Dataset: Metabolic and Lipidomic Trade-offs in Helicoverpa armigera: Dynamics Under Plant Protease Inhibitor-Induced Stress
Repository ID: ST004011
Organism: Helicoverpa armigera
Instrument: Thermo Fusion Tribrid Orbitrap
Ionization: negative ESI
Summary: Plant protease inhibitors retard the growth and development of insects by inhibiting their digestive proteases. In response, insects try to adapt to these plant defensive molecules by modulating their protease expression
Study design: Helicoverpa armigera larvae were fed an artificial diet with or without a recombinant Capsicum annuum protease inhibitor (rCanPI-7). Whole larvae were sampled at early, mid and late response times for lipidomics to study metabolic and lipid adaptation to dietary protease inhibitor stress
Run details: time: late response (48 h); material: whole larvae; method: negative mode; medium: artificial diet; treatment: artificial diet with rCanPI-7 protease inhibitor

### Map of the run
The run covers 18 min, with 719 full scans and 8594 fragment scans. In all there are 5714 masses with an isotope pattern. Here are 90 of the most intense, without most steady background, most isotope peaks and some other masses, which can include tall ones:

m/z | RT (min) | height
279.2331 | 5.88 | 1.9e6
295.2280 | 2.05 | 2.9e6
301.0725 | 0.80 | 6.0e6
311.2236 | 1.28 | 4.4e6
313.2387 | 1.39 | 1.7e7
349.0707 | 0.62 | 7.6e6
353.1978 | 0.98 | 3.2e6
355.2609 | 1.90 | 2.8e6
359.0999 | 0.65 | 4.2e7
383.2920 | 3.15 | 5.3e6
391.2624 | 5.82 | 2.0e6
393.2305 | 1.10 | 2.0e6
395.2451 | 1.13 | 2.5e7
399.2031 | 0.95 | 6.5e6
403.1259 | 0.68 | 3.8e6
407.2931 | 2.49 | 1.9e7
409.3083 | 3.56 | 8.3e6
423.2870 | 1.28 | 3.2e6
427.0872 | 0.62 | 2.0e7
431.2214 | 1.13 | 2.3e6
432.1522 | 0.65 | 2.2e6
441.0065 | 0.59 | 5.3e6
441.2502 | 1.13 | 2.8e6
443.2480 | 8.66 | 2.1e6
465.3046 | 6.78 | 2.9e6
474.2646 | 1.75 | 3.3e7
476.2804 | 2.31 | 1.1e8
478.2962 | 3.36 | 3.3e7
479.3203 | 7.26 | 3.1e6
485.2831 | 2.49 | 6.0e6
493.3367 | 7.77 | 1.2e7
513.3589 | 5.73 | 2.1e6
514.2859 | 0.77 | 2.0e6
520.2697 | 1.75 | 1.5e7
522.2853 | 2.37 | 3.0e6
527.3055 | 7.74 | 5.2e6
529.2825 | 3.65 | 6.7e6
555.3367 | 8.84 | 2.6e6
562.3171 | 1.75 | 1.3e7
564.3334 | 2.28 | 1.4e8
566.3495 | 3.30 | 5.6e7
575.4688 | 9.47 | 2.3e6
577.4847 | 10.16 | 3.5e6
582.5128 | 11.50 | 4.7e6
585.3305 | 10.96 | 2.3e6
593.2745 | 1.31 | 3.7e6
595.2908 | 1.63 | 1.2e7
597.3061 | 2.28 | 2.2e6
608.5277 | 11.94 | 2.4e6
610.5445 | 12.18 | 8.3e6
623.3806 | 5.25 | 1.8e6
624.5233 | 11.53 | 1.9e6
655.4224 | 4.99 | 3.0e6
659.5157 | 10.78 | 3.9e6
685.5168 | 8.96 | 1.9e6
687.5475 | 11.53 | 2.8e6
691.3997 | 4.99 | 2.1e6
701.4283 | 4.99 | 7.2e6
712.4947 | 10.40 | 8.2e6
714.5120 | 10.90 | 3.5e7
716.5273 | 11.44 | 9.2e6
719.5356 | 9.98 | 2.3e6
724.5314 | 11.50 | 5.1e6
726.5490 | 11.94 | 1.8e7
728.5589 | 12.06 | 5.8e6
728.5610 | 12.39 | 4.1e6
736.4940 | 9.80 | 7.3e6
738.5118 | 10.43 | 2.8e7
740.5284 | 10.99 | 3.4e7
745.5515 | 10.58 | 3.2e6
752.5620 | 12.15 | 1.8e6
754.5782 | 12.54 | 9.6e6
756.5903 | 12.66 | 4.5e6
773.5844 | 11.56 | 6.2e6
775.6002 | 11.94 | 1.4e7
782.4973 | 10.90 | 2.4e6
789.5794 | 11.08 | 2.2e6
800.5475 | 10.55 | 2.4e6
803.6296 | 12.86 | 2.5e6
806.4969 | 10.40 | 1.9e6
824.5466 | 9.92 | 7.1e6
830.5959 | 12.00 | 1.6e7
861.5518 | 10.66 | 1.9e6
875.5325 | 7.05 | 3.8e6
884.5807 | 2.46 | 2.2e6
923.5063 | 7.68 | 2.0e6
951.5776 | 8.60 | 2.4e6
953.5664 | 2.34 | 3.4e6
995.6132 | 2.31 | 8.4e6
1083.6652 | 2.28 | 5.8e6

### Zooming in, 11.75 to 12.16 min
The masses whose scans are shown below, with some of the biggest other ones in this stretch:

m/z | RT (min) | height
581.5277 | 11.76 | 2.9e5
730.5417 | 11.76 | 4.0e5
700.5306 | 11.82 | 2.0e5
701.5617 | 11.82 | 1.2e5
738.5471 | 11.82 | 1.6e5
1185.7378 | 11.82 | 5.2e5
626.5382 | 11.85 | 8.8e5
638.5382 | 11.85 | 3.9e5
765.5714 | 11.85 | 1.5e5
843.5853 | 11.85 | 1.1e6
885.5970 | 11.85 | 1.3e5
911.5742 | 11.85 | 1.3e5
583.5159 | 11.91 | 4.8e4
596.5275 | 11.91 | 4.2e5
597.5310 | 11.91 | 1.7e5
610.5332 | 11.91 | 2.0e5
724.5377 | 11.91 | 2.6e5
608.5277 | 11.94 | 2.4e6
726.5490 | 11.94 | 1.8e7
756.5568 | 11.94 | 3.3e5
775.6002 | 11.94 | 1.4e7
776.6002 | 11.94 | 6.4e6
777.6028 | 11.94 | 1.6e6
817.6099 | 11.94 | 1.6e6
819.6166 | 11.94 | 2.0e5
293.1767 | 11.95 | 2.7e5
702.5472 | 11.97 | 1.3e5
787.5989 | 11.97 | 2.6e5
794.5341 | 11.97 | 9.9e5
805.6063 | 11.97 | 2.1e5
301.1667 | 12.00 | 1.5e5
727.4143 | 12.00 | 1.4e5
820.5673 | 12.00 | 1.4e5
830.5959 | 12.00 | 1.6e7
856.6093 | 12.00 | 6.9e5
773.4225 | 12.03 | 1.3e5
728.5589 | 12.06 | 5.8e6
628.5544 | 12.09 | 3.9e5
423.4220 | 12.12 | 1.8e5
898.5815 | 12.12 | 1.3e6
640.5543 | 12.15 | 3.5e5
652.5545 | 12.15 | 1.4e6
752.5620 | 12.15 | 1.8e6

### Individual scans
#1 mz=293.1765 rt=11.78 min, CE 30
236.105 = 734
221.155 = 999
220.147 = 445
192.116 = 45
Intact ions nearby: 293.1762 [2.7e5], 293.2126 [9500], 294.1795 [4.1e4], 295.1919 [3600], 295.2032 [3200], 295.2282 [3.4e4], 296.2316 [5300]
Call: Candidate ion formulas, none certain: C17H25O4-, score 0.88. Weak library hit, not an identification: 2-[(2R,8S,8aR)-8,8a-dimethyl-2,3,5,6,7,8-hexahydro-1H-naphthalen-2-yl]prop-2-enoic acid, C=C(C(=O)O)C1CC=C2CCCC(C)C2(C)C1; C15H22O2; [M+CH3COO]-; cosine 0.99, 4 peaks.

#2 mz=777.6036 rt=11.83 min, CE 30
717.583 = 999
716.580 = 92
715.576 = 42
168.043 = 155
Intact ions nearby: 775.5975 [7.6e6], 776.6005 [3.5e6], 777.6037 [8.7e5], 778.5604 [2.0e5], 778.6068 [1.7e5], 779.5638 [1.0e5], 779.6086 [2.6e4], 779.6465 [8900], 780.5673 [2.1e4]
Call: Probably SM 36:1;O2, C41H83N2O6P, as [M+HCOO]-. The selected precursor is its M+2 isotope peak.

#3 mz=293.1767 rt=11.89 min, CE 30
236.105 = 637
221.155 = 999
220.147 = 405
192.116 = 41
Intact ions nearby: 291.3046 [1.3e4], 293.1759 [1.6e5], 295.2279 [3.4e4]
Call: Candidate ion formulas, none certain: C17H25O4-, score 0.75. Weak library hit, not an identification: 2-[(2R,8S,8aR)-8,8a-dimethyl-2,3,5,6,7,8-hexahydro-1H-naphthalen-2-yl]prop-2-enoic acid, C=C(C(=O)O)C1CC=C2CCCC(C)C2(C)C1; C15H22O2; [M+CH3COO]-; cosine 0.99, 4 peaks.

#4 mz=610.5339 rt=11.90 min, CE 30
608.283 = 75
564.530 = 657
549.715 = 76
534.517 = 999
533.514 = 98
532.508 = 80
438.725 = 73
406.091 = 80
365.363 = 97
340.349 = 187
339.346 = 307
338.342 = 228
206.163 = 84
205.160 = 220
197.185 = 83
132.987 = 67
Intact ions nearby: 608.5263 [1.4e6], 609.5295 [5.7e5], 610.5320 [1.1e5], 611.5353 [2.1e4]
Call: Ion formula probably C37H70NO5-. The selected precursor is its M+2 isotope peak.

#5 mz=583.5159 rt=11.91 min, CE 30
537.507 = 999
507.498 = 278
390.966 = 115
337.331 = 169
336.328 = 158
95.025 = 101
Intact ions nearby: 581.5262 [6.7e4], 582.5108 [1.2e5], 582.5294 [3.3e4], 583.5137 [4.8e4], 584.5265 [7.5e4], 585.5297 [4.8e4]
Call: Ion formula C35H68NO5-; adduct and structure open. The selected precursor is its M+1 isotope peak.

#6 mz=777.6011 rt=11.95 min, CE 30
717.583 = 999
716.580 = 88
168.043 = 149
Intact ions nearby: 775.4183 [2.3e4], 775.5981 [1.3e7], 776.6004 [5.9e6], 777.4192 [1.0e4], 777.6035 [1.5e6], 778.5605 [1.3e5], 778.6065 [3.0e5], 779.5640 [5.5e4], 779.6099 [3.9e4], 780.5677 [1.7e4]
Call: Ion formula probably C42H84N2O8P-. The selected precursor is its M+2 isotope peak.

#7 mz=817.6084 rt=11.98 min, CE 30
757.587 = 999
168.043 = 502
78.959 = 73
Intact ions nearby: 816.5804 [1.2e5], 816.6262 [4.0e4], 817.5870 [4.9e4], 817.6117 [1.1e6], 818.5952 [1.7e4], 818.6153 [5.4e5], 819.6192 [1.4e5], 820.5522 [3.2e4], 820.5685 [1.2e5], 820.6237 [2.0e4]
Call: Probably SM 38:2;O3, C43H85N2O7P, as [M+HCOO]-.
Fragment ions:
- 757.587: C42H82N2O7P- (loss of C2H4O2)
- 168.043: C4H11NO4P-
- 78.959: O3P-

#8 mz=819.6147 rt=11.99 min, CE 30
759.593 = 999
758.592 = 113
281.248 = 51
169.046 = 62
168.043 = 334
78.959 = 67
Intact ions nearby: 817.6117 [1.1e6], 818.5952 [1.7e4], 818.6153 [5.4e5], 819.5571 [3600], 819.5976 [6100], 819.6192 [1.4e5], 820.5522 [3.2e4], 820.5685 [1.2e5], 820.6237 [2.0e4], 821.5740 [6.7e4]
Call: A weak lead: SM 38:2;O3, C43H85N2O7P, [M+HCOO]-. The selected precursor is its M+2 isotope peak.

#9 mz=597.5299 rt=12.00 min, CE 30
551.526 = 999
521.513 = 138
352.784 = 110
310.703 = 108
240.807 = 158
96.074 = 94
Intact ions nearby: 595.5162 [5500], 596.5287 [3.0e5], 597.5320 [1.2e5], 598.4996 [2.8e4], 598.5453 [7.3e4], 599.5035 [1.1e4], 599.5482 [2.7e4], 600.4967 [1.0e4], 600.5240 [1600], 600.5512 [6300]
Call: Ion formula C36H70NO5-; adduct and structure open. Class: Sphingolipids. The selected precursor is its M+1 isotope peak.

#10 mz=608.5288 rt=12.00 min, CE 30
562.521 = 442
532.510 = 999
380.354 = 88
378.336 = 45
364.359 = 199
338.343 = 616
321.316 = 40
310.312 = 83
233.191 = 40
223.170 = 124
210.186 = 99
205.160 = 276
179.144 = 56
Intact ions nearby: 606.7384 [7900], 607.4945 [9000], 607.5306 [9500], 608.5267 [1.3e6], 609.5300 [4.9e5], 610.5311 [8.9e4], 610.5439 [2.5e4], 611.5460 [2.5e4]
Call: Ion formula probably C37H70NO5-.
Fragment ions:
- 562.521: C36H68NO3- (loss of CH2O2)
- 532.510: C35H66NO2- (loss of C2H4O3)
- 380.354: C24H46NO2-
- 378.336: C24H44NO2-
- 364.359: C24H46NO-
- 338.343: C22H44NO-
- 321.316: C22H41O-
- 310.312: C20H40NO-
- 233.191: C16H25O-
- 223.170: C14H23O2-
- 210.186: C13H24NO-
- 205.160: C14H21O-
- 179.144: C12H19O-

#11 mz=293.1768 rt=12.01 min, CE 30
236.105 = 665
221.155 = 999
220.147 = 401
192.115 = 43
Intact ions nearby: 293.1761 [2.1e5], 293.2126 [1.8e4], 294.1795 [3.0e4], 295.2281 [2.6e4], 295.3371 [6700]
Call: Candidate ion formulas, none certain: C17H25O4-, score 0.89. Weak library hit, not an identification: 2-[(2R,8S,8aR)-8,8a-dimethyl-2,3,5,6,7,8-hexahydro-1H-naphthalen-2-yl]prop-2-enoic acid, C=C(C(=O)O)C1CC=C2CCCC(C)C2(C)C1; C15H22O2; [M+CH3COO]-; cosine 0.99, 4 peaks.

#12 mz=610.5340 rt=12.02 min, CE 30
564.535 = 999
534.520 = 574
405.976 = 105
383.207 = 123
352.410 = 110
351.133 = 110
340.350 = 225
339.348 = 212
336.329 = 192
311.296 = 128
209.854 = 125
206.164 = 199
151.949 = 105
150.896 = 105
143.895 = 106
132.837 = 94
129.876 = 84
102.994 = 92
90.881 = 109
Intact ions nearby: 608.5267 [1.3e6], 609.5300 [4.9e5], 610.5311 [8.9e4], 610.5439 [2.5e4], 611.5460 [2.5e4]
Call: Likely inorganic or metal-containing ion. This scan alone may not settle the call.

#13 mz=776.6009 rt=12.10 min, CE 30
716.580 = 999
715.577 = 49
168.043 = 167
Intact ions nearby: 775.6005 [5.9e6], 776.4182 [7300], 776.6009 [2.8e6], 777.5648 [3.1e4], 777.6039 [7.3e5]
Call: Probably SM 36:1;O2, C41H83N2O6P, as [M+HCOO]-. The selected precursor is its M+1 isotope peak.

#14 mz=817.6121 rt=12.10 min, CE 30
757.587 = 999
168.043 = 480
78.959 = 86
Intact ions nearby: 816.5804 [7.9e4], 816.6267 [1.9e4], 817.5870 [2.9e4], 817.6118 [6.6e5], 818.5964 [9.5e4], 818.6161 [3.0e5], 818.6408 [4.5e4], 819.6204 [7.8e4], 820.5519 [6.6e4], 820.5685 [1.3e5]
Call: Probably SM 38:2;O3, C43H85N2O7P, as [M+HCOO]-.
Fragment ions:
- 757.587: C42H82N2O7P- (loss of C2H4O2)
- 168.043: C4H11NO4P-
- 78.959: O3P-

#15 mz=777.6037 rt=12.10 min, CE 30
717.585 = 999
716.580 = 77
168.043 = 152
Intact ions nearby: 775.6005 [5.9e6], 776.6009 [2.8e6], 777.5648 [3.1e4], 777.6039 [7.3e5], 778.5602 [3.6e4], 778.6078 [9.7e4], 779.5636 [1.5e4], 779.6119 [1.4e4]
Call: A weak lead: SM 36:1;O2, C41H83N2O6P, [M+HCOO]-. The selected precursor is its M+2 isotope peak.

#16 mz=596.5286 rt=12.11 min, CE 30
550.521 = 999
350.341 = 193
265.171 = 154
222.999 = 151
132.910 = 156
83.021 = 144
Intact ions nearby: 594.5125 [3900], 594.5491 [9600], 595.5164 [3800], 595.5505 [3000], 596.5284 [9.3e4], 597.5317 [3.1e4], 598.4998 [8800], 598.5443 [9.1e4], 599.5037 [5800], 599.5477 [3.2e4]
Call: Ion formula probably C36H70NO5-. Class: Sphingolipids.
Fragment ions:
- 550.521: C35H68NO3- (loss of CH2O2)
- 350.341: C23H44NO-

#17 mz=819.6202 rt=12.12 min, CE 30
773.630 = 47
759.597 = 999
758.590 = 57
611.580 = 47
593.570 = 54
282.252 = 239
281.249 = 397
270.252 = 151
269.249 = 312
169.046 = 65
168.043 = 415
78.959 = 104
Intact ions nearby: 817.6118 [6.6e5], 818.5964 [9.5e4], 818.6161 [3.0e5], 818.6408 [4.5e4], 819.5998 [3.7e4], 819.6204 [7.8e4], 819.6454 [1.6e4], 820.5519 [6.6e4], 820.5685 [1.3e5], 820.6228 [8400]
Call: Ion formula probably C44H88N2O9P-.

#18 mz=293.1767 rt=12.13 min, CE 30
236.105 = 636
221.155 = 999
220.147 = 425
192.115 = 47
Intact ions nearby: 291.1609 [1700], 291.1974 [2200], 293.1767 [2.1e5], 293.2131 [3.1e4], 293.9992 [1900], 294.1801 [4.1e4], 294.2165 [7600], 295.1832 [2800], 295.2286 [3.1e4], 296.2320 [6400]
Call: Candidate ion formulas, none certain: C17H25O4-, score 0.88. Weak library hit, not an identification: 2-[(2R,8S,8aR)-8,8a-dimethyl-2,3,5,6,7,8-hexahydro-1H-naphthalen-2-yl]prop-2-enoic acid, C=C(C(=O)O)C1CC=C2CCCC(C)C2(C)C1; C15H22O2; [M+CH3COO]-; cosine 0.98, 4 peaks.

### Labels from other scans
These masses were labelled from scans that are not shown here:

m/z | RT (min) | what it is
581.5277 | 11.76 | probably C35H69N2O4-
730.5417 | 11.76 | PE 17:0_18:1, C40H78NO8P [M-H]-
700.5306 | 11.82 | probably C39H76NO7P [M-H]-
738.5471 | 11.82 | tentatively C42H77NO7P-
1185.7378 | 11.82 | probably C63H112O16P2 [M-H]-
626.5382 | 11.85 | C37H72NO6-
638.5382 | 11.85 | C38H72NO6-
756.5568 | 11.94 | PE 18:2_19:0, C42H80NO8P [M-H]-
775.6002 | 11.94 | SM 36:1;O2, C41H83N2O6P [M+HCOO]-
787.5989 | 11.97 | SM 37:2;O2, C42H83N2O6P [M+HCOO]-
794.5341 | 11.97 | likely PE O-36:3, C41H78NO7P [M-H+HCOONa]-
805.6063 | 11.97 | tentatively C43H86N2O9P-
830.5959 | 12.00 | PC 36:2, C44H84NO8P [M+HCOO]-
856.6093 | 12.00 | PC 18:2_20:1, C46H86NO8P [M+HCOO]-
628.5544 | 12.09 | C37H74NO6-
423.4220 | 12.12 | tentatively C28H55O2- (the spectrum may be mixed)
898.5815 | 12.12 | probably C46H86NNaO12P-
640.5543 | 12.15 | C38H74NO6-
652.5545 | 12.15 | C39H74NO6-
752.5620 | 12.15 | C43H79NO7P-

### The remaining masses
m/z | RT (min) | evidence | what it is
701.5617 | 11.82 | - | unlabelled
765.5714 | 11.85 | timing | probably [M+Cl]- of the molecule that gives 775.6002 (SM 36:1;O2)
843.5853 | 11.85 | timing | probably [M+HCOO+HCOONa]- of the molecule that gives 775.6002 (SM 36:1;O2)
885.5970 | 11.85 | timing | probably [M+HCOO+HCOONa]- of the molecule that gives 817.6099 (likely SM 38:2;O3)
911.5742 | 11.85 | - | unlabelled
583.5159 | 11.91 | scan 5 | perhaps an isotope peak of C35H68NO5-
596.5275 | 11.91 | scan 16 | tentatively C36H70NO5-
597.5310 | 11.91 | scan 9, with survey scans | probably an isotope peak of 596.5275
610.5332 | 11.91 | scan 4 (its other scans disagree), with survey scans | probably an isotope peak of 608.5277
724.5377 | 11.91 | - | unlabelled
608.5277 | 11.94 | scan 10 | tentatively C37H70NO5-
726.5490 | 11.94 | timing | probably [M-H]- of the molecule that gives 794.5341 (likely PE O-36:3)
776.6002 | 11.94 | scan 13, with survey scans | probably an isotope peak of 775.6002
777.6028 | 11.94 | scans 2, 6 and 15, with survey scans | probably an isotope peak of 775.6002
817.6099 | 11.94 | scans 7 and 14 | likely SM 38:2;O3, C43H85N2O7P [M+HCOO]-
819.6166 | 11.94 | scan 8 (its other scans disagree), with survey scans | probably an isotope peak of 817.6099
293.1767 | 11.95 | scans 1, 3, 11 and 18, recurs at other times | unlabelled (perhaps background, or a peak's tail)
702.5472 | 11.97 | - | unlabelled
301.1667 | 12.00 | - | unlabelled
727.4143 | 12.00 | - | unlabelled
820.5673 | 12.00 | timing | probably [M+Cl]- of the molecule that gives 830.5959 (PC 36:2)
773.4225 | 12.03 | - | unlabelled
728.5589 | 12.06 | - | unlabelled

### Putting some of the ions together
- At 11.94 min, 2 masses probably come from one molecule, likely SM 38:2;O3 (C43H85N2O7P): 817.6099 [M+HCOO]- and 885.5970 [M+HCOO+HCOONa]-.
- At 11.94 min, 3 masses probably come from one molecule, SM 36:1;O2 (C41H83N2O6P): 775.6002 [M+HCOO]-, 765.5714 [M+Cl]- and 843.5853 [M+HCOO+HCOONa]-.
- At 11.97 min, 2 masses probably come from one molecule, likely PE O-36:3 (C41H78NO7P): 794.5341 [M-H+HCOONa]- and 726.5490 [M-H]-.
- At 12.00 min, 2 masses probably come from one molecule, PC 36:2 (C44H84NO8P): 830.5959 [M+HCOO]- and 820.5673 [M+Cl]-.